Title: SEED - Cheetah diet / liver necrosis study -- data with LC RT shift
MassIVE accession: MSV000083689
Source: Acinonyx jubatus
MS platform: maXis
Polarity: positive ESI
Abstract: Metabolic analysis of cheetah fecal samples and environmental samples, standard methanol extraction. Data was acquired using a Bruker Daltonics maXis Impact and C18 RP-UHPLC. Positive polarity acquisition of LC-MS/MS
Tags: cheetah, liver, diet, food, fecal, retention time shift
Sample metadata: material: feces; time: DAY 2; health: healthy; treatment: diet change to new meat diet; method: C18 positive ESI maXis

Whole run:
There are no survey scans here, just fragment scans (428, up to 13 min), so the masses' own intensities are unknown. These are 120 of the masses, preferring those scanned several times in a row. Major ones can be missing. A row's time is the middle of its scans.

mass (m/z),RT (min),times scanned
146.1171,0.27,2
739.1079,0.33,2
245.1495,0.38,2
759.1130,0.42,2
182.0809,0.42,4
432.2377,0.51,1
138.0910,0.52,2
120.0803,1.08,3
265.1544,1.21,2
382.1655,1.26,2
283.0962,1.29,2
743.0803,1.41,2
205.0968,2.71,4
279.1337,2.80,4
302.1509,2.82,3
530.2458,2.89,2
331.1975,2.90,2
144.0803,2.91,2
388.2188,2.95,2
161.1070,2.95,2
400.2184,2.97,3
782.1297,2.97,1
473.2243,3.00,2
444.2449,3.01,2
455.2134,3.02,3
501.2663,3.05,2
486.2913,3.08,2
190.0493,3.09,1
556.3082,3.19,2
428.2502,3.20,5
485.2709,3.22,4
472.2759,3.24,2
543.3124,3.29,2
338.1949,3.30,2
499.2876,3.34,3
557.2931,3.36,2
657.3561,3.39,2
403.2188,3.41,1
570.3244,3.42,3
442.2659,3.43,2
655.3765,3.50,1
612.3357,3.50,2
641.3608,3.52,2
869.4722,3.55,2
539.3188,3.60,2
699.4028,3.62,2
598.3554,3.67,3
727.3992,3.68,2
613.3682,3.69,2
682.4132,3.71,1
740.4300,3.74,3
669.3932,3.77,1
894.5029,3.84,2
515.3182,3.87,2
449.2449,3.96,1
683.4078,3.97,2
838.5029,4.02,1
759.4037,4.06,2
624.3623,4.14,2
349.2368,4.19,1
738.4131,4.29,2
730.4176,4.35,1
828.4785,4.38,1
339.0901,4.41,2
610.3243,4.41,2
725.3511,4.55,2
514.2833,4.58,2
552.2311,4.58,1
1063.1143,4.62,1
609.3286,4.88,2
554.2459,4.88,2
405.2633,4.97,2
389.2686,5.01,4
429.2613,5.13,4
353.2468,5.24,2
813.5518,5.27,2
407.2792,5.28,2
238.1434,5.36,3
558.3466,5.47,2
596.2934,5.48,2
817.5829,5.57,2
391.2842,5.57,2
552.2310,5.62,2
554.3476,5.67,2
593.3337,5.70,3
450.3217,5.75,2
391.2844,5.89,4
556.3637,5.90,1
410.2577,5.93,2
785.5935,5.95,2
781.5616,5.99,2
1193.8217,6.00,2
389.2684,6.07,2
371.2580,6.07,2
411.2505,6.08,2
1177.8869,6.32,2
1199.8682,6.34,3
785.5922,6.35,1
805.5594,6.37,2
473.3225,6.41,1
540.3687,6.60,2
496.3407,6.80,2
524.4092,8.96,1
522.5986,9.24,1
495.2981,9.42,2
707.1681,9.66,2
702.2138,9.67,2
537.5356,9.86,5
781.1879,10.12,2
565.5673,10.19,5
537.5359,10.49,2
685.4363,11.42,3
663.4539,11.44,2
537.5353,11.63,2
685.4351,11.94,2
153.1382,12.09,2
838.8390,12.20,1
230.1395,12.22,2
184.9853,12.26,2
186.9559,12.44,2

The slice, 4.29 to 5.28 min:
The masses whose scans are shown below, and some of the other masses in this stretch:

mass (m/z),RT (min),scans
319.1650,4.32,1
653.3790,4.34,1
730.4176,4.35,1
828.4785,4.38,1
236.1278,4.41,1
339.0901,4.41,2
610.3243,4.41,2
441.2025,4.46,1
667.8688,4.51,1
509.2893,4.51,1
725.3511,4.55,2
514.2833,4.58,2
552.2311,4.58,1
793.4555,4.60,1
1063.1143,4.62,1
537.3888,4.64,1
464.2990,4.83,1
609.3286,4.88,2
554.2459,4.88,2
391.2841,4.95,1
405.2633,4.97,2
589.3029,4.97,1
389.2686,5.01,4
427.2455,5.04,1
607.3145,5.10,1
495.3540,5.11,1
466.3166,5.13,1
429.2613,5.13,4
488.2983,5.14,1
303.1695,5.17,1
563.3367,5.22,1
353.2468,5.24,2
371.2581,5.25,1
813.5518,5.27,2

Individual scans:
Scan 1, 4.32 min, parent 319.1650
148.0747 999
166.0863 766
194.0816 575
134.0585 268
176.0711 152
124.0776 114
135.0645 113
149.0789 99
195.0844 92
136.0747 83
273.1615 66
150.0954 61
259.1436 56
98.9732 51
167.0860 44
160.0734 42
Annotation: C17H23N2O4+; most likely C17H22N2O4 as [M+H]+. No structure assigned. Estimated probability 0.87.
Fragment ions: m/z 136.0747 C8H10NO+; m/z 148.0747 C9H10NO+; m/z 166.0863 C9H12NO2+; m/z 167.0860 C13H11+; m/z 176.0711 C10H10NO2+; m/z 194.0816 C10H12NO3+; m/z 259.1436 C15H19N2O2+ (loss of C2H4O2)

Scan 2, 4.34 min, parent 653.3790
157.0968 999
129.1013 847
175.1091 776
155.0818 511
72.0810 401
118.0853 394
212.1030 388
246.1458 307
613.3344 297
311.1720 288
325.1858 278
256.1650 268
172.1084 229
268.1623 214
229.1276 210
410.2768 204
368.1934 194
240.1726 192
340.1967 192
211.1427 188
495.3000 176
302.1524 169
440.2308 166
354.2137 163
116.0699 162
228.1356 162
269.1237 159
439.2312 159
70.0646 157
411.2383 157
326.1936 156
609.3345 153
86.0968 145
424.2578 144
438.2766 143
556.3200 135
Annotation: Low-mass fragments fit 118.0853 C5H12NO2+, 116.0699 C5H10NO2+, 86.0968 C5H12N+, 72.0810 C4H10N+, 70.0646 C4H8N+. Often a marker: 70.0646 (proline immonium); isomers are possible.

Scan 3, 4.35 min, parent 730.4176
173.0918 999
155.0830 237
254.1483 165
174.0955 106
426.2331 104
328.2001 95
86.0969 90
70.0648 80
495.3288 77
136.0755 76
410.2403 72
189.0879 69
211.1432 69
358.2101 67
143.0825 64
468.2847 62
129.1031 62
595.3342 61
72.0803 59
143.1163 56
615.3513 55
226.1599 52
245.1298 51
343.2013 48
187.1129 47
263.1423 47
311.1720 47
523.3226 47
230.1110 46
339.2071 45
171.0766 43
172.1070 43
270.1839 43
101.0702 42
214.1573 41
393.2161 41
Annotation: Low-mass fragments fit 136.0755 C8H10NO+, 86.0969 C5H12N+, 72.0803 C4H10N+, 70.0648 C4H8N+.

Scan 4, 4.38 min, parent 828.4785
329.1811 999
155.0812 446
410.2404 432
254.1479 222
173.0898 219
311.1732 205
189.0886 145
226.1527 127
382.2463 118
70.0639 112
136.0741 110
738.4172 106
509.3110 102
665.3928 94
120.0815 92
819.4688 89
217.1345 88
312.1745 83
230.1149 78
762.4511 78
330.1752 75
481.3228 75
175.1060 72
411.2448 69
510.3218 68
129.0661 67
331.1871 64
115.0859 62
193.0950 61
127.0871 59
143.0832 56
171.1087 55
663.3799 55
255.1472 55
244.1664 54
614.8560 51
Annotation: Low-mass fragments fit 155.0812 C7H11N2O2+, 127.0871 C6H11N2O+, 115.0859 C5H11N2O+.

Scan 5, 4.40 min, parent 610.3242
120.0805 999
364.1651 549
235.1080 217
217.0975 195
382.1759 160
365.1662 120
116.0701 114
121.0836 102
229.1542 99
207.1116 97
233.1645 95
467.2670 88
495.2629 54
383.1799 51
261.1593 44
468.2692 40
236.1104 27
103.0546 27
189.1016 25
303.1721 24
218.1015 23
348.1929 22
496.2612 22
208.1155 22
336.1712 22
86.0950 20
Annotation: C32H44N5O7+; most likely C32H43N5O7 as [M+H]+. No structure assigned. Estimated probability 1.00. Class: Polypeptides.
Fragment ions: m/z 116.0701 C5H10NO2+; m/z 120.0805 C8H10N+; m/z 207.1116 C11H15N2O2+; m/z 217.0975 C12H13N2O2+; m/z 229.1542 C11H21N2O3+; m/z 233.1645 C14H21N2O+; m/z 235.1080 C12H15N2O3+; m/z 261.1593 C15H21N2O2+; m/z 364.1651 C21H22N3O3+; m/z 382.1759 C21H24N3O4+; m/z 467.2670 C31H35N2O2+
Candidates for C32H43N5O7 [M+H]+, with the chance of each: CC(C)CC(NC(=O)C(Cc1ccccc1)NC(=O)C(CO)NC(=O)C(N)Cc1ccccc1)C(=O)N1CCCC1C(=O)O (in silico) 14%; CCC(C)C(NC(=O)C(Cc1ccccc1)NC(=O)C(CO)NC(=O)C(N)Cc1ccccc1)C(=O)N1CCCC1C(=O)O (in silico) 10%; none of these 76%

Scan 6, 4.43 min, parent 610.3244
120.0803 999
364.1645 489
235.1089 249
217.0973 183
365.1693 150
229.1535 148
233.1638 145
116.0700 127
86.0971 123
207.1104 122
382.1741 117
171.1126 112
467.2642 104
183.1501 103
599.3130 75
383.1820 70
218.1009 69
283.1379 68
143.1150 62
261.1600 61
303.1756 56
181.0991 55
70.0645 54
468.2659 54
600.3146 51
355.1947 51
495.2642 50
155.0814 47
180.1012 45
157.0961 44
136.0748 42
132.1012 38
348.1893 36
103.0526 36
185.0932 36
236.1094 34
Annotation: C32H44N5O7+; most likely C32H43N5O7 as [M+H]+. No structure assigned. Estimated probability 0.96. Class: Polypeptides.
Fragment ions: m/z 70.0645 C4H8N+; m/z 86.0971 C5H12N+; m/z 116.0700 C5H10NO2+; m/z 120.0803 C8H10N+; m/z 136.0748 C8H10NO+; m/z 155.0814 C7H11N2O2+; m/z 157.0961 C7H13N2O2+; m/z 171.1126 C8H15N2O2+; m/z 180.1012 C10H14NO2+; m/z 217.0973 C12H13N2O2+; m/z 229.1535 C11H21N2O3+; m/z 233.1638 C14H21N2O+; m/z 235.1089 C15H13N3+•; m/z 261.1600 C15H21N2O2+; m/z 283.1379 C12H19N4O4+; m/z 355.1947 C16H27N4O5+; m/z 364.1645 C21H22N3O3+; m/z 382.1741 C21H24N3O4+; m/z 383.1820 C18H27N2O7+; m/z 467.2642 C26H35N4O4+; m/z 468.2659 C30H34N3O2+
Candidates for C32H43N5O7 [M+H]+, with the chance of each: CC(C)CC(NC(=O)C(Cc1ccccc1)NC(=O)C(CO)NC(=O)C(N)Cc1ccccc1)C(=O)N1CCCC1C(=O)O (in silico) 14%; CCC(C)C(NC(=O)C(Cc1ccccc1)NC(=O)C(CO)NC(=O)C(N)Cc1ccccc1)C(=O)N1CCCC1C(=O)O (in silico) 10%; none of these 76%

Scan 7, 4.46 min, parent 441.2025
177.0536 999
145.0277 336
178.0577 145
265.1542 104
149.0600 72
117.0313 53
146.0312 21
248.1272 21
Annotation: Level 2: Diferuloyl putrescine | C24H28N2O6 | [M+H]+ | C(CCCNC(=O)C=Cc1ccc(O)c(OC)c1)NC(=O)C=Cc1ccc(O)c(OC)c1.
Fragment ions: m/z 145.0277 C9H5O2+; m/z 149.0600 C9H9O2+; m/z 177.0536 C10H9O3+ feruloyl acylium; m/z 248.1272 C14H18NO3+; m/z 265.1542 C14H21N2O3+

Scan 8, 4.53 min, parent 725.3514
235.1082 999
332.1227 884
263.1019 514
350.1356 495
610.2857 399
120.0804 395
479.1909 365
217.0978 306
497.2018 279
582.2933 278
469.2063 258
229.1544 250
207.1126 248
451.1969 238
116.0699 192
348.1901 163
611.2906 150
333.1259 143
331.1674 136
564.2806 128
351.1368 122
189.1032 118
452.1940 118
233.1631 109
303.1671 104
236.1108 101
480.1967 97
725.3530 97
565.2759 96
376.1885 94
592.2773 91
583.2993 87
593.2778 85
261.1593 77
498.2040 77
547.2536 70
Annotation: C36H49N6O10+; most likely C36H48N6O10 as [M+H]+. No structure assigned. Estimated probability 0.99.
Fragment ions: m/z 116.0699 C5H10NO2+; m/z 120.0804 C8H10N+; m/z 207.1126 C11H15N2O2+; m/z 217.0978 C12H13N2O2+; m/z 229.1544 C11H21N2O3+; m/z 235.1082 C12H15N2O3+; m/z 261.1593 C15H21N2O2+; m/z 332.1227 C16H18N3O5+; m/z 348.1901 C18H26N3O4+; m/z 452.1940 C23H26N5O5+; m/z 497.2018 C25H29N4O7+; m/z 610.2857 C31H40N5O8+; m/z 725.3530 precursor

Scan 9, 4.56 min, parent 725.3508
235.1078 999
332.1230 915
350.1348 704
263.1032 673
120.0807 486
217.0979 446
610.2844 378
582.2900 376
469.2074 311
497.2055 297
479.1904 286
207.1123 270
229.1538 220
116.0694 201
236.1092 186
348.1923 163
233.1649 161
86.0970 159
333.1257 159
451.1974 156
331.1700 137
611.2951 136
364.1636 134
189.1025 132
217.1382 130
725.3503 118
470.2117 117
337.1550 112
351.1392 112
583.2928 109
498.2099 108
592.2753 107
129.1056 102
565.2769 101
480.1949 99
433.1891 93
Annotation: C36H49N6O10+; most likely C36H48N6O10 as [M+H]+. No structure assigned. Estimated probability 0.99.
Fragment ions: m/z 86.0970 C5H12N+; m/z 116.0694 C5H10NO2+; m/z 120.0807 C8H10N+; m/z 189.1025 C11H13N2O+; m/z 207.1123 C11H15N2O2+; m/z 217.0979 C12H13N2O2+; m/z 229.1538 C11H21N2O3+; m/z 233.1649 C14H21N2O+; m/z 235.1078 C12H15N2O3+; m/z 332.1230 C16H18N3O5+; m/z 337.1550 C20H21N2O3+; m/z 350.1348 C16H20N3O6+; m/z 364.1636 C21H22N3O3+; m/z 497.2055 C27H31NO8+•; m/z 582.2900 C30H40N5O7+; m/z 592.2753 C31H38N5O7+; m/z 610.2844 C31H40N5O8+; m/z 725.3503 precursor

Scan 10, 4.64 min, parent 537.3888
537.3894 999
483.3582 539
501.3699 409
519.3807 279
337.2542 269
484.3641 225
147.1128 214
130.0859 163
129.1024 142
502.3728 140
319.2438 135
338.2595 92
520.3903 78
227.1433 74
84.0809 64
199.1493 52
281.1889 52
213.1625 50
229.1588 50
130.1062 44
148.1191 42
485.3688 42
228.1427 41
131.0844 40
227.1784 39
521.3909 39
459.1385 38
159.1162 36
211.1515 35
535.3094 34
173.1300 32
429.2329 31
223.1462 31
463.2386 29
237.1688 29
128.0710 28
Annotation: [M+H]+ of Lys-CA (C30H52N2O6); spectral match. CC(CCC(=O)NC(CCCCN)C(=O)O)C1CCC2C3C(O)CC4CC(O)CCC4(C)C3CC(O)C12C.
Fragment ions: m/z 84.0809 C5H10N+; m/z 128.0710 C6H10NO2+; m/z 129.1024 C6H13N2O+; m/z 130.0859 C6H12NO2+; m/z 131.0844 C10H11+; m/z 147.1128 C6H15N2O2+; m/z 159.1162 C12H15+; m/z 213.1625 C16H21+; m/z 227.1433 C16H19O+; m/z 227.1784 C17H23+; m/z 229.1588 C16H21O+; m/z 237.1688 C11H25O5+; m/z 483.3582 C30H47N2O3+ (loss of 3 H2O); m/z 501.3699 C30H49N2O4+ (loss of 2 H2O); m/z 519.3807 C30H51N2O5+ (loss of H2O); m/z 537.3894 precursor

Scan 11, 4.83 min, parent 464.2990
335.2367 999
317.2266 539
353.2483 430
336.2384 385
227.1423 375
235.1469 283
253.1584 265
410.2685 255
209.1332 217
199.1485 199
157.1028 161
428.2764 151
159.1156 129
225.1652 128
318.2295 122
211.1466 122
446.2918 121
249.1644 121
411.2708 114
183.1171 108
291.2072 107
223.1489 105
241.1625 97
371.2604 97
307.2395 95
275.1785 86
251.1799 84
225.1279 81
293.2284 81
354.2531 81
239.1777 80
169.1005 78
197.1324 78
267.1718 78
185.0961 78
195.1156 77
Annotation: C26H42NO6+; most likely C26H41NO6 as [M+H]+. No structure assigned. Estimated probability 0.93. Class: Steroids and steroid derivatives.
Fragment ions: m/z 159.1156 C12H15+; m/z 169.1005 C13H13+; m/z 183.1171 C14H15+; m/z 185.0961 C13H13O+; m/z 195.1156 C15H15+; m/z 197.1324 C15H17+; m/z 199.1485 C15H19+; m/z 209.1332 C16H17+; m/z 211.1466 C16H19+; m/z 225.1279 C16H17O+; m/z 227.1423 C16H19O+; m/z 235.1469 C18H19+; m/z 239.1777 C18H23+; m/z 249.1644 C19H21+; m/z 251.1799 C19H23+; m/z 253.1584 C18H21O+; m/z 307.2395 C23H31+; m/z 317.2266 C24H29+; m/z 335.2367 C24H31O+; m/z 353.2483 C24H33O2+; m/z 410.2685 C26H36NO3+ (loss of 3 H2O); m/z 428.2764 C26H38NO4+ (loss of 2 H2O)
Candidates for C26H41NO6 [M+H]+, with the chance of each: 7-oxo-glycodeoxycholate, CC(CCC(=O)NCC(=O)O)C1CCC2C3C(=O)CC4CC(O)CCC4(C)C3CC(O)C12C 49%; none of these 51%

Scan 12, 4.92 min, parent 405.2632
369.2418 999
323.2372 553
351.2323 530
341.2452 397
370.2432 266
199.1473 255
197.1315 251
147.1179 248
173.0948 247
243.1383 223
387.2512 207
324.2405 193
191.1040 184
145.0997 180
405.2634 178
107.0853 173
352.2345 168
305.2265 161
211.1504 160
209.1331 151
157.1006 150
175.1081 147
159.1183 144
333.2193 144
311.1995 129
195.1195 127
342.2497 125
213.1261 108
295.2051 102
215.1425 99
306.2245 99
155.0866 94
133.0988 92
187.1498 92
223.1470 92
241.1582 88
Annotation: [M+H]+ of C24H36O5. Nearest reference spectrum 3a-7,12-diketo-cholanic-acid, CC(CCC(=O)O)C1CCC2C3C(=O)CC4CC(O)CCC4(C)C3CC(=O)C12C; the fit is partial, so an isomer is as likely.
Fragment ions: m/z 107.0853 C8H11+; m/z 157.1006 C12H13+; m/z 197.1315 C15H17+; m/z 199.1473 C15H19+; m/z 209.1331 C16H17+; m/z 213.1261 C15H17O+; m/z 215.1425 C15H19O+; m/z 243.1383 C16H19O2+; m/z 305.2265 C23H29+; m/z 311.1995 C21H27O2+; m/z 323.2372 C23H31O+; m/z 333.2193 C24H29O+; m/z 341.2452 C23H33O2+ (loss of CH2O2 + H2O); m/z 351.2323 C24H31O2+ (loss of 3 H2O); m/z 369.2418 C24H33O3+ (loss of 2 H2O); m/z 387.2512 C24H35O4+ (loss of H2O); m/z 405.2634 precursor

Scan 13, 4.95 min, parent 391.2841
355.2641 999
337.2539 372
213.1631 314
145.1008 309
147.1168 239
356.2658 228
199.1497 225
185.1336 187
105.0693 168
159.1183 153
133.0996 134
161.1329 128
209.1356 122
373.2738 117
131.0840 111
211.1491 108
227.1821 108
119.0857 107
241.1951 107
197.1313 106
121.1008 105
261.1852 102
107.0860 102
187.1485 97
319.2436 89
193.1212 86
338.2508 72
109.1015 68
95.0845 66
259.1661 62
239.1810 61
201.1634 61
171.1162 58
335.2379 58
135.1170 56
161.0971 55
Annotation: cholic acid, C24H40O5, [M+H-H2O]+, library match (level 2). SMILES CC(CCC(=O)O)C1CCC2C3C(O)CC4CC(O)CCC4(C)C3CC(O)C12C The isomer 3a,4b,7a-trihydroxy-5b-cholanoic acid (CC(CCC(=O)O)C1CCC2C3C(O)CC4C(O)C(O)CCC4(C)C3CCC12C) fits about as well. Class: Lipids and lipid-like molecules > Steroids and steroid derivatives.
Fragment ions: m/z 95.0845 C7H11+; m/z 105.0693 C8H9+; m/z 107.0860 C8H11+; m/z 109.1015 C8H13+; m/z 119.0857 C9H11+; m/z 121.1008 C9H13+; m/z 135.1170 C10H15+; m/z 145.1008 C11H13+; m/z 147.1168 C11H15+; m/z 161.1329 C12H17+; m/z 171.1162 C13H15+; m/z 187.1485 C14H19+; m/z 197.1313 C15H17+; m/z 201.1634 C15H21+; m/z 213.1631 C16H21+; m/z 241.1951 C18H25+; m/z 261.1852 C17H25O2+; m/z 355.2641 C24H35O2+ (loss of 2 H2O); m/z 373.2738 C24H37O3+ (loss of H2O)

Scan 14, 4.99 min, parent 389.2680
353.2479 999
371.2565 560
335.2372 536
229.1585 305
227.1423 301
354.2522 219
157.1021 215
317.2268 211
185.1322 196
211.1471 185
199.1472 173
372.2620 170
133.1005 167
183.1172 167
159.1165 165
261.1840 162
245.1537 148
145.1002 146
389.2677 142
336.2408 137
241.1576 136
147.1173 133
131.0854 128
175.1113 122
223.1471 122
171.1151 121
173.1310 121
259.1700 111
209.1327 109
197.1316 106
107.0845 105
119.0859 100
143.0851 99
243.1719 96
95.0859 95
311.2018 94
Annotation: Ion formula C24H37O4+; adduct and structure open. Estimated probability 1.00. Class: Steroids and steroid derivatives.
Fragment ions: m/z 95.0859 C7H11+; m/z 107.0845 C8H11+; m/z 119.0859 C9H11+; m/z 131.0854 C10H11+; m/z 133.1005 C10H13+; m/z 143.0851 C11H11+; m/z 145.1002 C11H13+; m/z 147.1173 C11H15+; m/z 159.1165 C12H15+; m/z 175.1113 C12H15O+; m/z 183.1172 C14H15+; m/z 185.1322 C14H17+; m/z 197.1316 C15H17+; m/z 199.1472 C15H19+; m/z 209.1327 C16H17+; m/z 211.1471 C16H19+; m/z 227.1423 C16H19O+; m/z 229.1585 C16H21O+; m/z 241.1576 C17H21O+; m/z 245.1537 C16H21O2+; m/z 259.1700 C17H23O2+; m/z 261.1840 C17H25O2+; m/z 317.2268 C24H29+; m/z 335.2372 C24H31O+ (loss of 3 H2O); m/z 353.2479 C24H33O2+ (loss of 2 H2O); m/z 371.2565 C24H35O3+ (loss of H2O); m/z 389.2677 precursor

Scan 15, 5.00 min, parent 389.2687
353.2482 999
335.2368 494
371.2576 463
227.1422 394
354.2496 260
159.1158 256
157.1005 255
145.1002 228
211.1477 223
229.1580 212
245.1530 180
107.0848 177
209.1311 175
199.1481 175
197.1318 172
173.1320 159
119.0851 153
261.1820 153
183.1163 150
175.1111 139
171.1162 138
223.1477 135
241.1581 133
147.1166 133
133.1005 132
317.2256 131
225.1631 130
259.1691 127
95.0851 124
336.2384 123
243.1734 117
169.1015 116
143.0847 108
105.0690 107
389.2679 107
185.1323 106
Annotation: Ion formula C24H37O4+; adduct and structure open. Estimated probability 1.00. Class: Steroids and steroid derivatives.
Fragment ions: m/z 95.0851 C7H11+; m/z 105.0690 C8H9+; m/z 107.0848 C8H11+; m/z 119.0851 C9H11+; m/z 133.1005 C10H13+; m/z 143.0847 C11H11+; m/z 145.1002 C11H13+; m/z 147.1166 C11H15+; m/z 157.1005 C12H13+; m/z 159.1158 C12H15+; m/z 169.1015 C13H13+; m/z 171.1162 C13H15+; m/z 173.1320 C13H17+; m/z 175.1111 C12H15O+; m/z 183.1163 C14H15+; m/z 185.1323 C14H17+; m/z 197.1318 C15H17+; m/z 199.1481 C15H19+; m/z 209.1311 C16H17+; m/z 211.1477 C16H19+; m/z 225.1631 C17H21+; m/z 227.1422 C16H19O+; m/z 229.1580 C16H21O+; m/z 241.1581 C17H21O+; m/z 243.1734 C17H23O+; m/z 245.1530 C16H21O2+; m/z 259.1691 C17H23O2+; m/z 317.2256 C24H29+; m/z 335.2368 C24H31O+ (loss of 3 H2O); m/z 353.2482 C24H33O2+ (loss of 2 H2O); m/z 371.2576 C24H35O3+ (loss of H2O); m/z 389.2679 precursor
Candidates, with the chance of each: 3-Dehydrocholic acid, CC(CCC(=O)O)C1CCC2C3C(O)CC4CC(=O)CCC4(C)C3CC(O)C12C as [M+H-H2O]+ 24%; 2b-Hydroxycholate, CC(CCC(=O)O)C1CCC2C3C(O)CC4CC(O)C(O)CC4(C)C3CC(O)C12C as [M+H-2H2O]+ 6%; CC(CCC(=O)O)C1CCC2C3C(O)CC4(O)CC(O)CCC4(C)C3CC(O)C12C as [M+H-2H2O]+ 6%; CC(CCC(=O)O)C1CCC2C3C(O)C(O)C4CC(O)CCC4(C)C3CC(O)C12C as [M+H-2H2O]+ 4%; 1beta-Hydroxycholic acid, CC(CCC(=O)O)C1CCC2C3C(O)CC4CC(O)CC(O)C4(C)C3CC(O)C12C as [M+H-2H2O]+ 4%; none of these 56%

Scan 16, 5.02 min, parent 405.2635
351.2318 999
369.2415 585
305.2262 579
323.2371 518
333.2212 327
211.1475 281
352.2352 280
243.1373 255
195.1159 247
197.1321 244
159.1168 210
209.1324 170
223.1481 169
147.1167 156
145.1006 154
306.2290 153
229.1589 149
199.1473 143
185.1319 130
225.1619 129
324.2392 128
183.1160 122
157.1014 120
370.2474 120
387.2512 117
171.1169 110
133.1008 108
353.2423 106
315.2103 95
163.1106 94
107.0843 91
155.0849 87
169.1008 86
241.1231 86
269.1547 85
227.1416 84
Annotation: Putatively 3a-7,12-diketo-cholanic-acid (C24H36O5, [M+H]+): CC(CCC(=O)O)C1CCC2C3C(=O)CC4CC(O)CCC4(C)C3CC(=O)C12C. Belongs to Steroids and steroid derivatives.
Fragment ions: m/z 107.0843 C8H11+; m/z 145.1006 C11H13+; m/z 147.1167 C11H15+; m/z 157.1014 C12H13+; m/z 159.1168 C12H15+; m/z 163.1106 C11H15O+; m/z 169.1008 C13H13+; m/z 171.1169 C13H15+; m/z 183.1160 C14H15+; m/z 185.1319 C14H17+; m/z 195.1159 C15H15+; m/z 197.1321 C15H17+; m/z 199.1473 C15H19+; m/z 209.1324 C16H17+; m/z 211.1475 C16H19+; m/z 227.1416 C16H19O+; m/z 229.1589 C16H21O+; m/z 243.1373 C16H19O2+; m/z 305.2262 C23H29+; m/z 315.2103 C24H27+; m/z 323.2371 C23H31O+; m/z 333.2212 C24H29O+; m/z 351.2318 C24H31O2+ (loss of 3 H2O); m/z 369.2415 C24H33O3+ (loss of 2 H2O); m/z 387.2512 C24H35O4+ (loss of H2O)

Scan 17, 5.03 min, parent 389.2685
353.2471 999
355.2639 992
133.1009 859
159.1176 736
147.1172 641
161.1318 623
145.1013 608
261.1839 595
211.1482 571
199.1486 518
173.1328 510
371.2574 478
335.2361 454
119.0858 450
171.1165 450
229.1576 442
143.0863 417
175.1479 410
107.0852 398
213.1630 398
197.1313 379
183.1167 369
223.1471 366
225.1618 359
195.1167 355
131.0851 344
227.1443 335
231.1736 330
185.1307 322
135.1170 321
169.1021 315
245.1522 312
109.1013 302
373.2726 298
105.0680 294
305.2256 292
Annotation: Ion formula C24H37O4+; adduct and structure open. Estimated probability 1.00.
Fragment ions: m/z 107.0852 C8H11+; m/z 109.1013 C8H13+; m/z 119.0858 C9H11+; m/z 131.0851 C10H11+; m/z 133.1009 C10H13+; m/z 135.1170 C10H15+; m/z 145.1013 C11H13+; m/z 147.1172 C11H15+; m/z 161.1318 C12H17+; m/z 171.1165 C13H15+; m/z 173.1328 C13H17+; m/z 175.1479 C13H19+; m/z 183.1167 C14H15+; m/z 195.1167 C15H15+; m/z 197.1313 C15H17+; m/z 199.1486 C15H19+; m/z 211.1482 C16H19+; m/z 213.1630 C16H21+; m/z 229.1576 C16H21O+; m/z 231.1736 C16H23O+; m/z 245.1522 C16H21O2+; m/z 261.1839 C17H25O2+; m/z 305.2256 C23H29+; m/z 335.2361 C24H31O+ (loss of 3 H2O); m/z 353.2471 C24H33O2+ (loss of 2 H2O); m/z 371.2574 C24H35O3+ (loss of H2O)

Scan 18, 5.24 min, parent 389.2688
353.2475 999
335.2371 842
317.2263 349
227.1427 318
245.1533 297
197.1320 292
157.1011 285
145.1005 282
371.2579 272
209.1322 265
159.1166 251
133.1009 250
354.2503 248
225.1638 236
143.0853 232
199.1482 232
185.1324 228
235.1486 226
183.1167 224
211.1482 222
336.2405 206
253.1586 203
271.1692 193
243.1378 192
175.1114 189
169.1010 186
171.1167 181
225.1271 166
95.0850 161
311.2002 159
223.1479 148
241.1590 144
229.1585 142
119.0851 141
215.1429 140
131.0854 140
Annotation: Ion formula C24H37O4+; adduct and structure open. Estimated probability 1.00. Class: Steroids and steroid derivatives.
Fragment ions: m/z 95.0850 C7H11+; m/z 119.0851 C9H11+; m/z 131.0854 C10H11+; m/z 133.1009 C10H13+; m/z 143.0853 C11H11+; m/z 145.1005 C11H13+; m/z 157.1011 C12H13+; m/z 159.1166 C12H15+; m/z 169.1010 C13H13+; m/z 171.1167 C13H15+; m/z 175.1114 C12H15O+; m/z 183.1167 C14H15+; m/z 185.1324 C14H17+; m/z 197.1320 C15H17+; m/z 199.1482 C15H19+; m/z 209.1322 C16H17+; m/z 211.1482 C16H19+; m/z 215.1429 C15H19O+; m/z 225.1638 C17H21+; m/z 227.1427 C16H19O+; m/z 229.1585 C16H21O+; m/z 241.1590 C17H21O+; m/z 243.1378 C16H19O2+; m/z 245.1533 C16H21O2+; m/z 271.1692 C18H23O2+; m/z 311.2002 C21H27O2+; m/z 317.2263 C24H29+; m/z 335.2371 C24H31O+ (loss of 3 H2O); m/z 353.2475 C24H33O2+ (loss of 2 H2O); m/z 371.2579 C24H35O3+ (loss of H2O)

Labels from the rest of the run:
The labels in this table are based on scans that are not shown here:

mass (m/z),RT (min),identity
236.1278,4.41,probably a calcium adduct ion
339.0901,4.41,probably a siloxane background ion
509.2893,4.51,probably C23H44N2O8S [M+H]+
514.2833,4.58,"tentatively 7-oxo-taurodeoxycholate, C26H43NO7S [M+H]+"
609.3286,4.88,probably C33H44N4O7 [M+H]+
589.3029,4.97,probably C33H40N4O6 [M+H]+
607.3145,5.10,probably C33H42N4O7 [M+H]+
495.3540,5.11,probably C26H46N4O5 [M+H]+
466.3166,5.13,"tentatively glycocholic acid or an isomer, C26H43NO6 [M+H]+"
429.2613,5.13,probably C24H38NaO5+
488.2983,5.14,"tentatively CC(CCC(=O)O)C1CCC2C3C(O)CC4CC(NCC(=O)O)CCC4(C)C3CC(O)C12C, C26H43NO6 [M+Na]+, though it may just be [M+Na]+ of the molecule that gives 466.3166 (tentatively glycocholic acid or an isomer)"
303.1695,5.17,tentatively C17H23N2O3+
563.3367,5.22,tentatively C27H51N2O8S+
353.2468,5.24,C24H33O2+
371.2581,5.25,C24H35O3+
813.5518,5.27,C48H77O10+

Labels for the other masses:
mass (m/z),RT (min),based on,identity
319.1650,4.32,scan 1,probably C17H22N2O4 [M+H]+
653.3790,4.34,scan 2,unknown
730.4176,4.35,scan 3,unknown
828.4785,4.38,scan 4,unknown
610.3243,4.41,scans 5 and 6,probably C32H43N5O7 [M+H]+
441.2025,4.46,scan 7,"putatively Diferuloyl putrescine, C24H28N2O6 [M+H]+"
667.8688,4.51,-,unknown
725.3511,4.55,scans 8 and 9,probably C36H48N6O10 [M+H]+
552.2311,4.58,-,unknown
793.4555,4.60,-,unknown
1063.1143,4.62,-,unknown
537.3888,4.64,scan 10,"putatively Lys-CA, C30H52N2O6 [M+H]+"
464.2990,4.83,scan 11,probably C26H41NO6 [M+H]+
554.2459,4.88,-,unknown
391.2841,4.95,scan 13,"putatively cholic acid or an isomer, C24H40O5 [M+H-H2O]+"
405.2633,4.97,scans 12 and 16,"putatively 3a-7,12-diketo-cholanic-acid, C24H36O5 [M+H]+"
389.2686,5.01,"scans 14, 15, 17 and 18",C24H37O4+
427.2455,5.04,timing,"probably [M+Na]+ of the molecule that gives 405.2633 (putatively 3a-7,12-diketo-cholanic-acid)"

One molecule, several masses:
- At 4.97 min, 2 masses probably come from one molecule, putatively 3a-7,12-diketo-cholanic-acid (C24H36O5): 405.2633 [M+H]+ and 427.2455 [M+Na]+.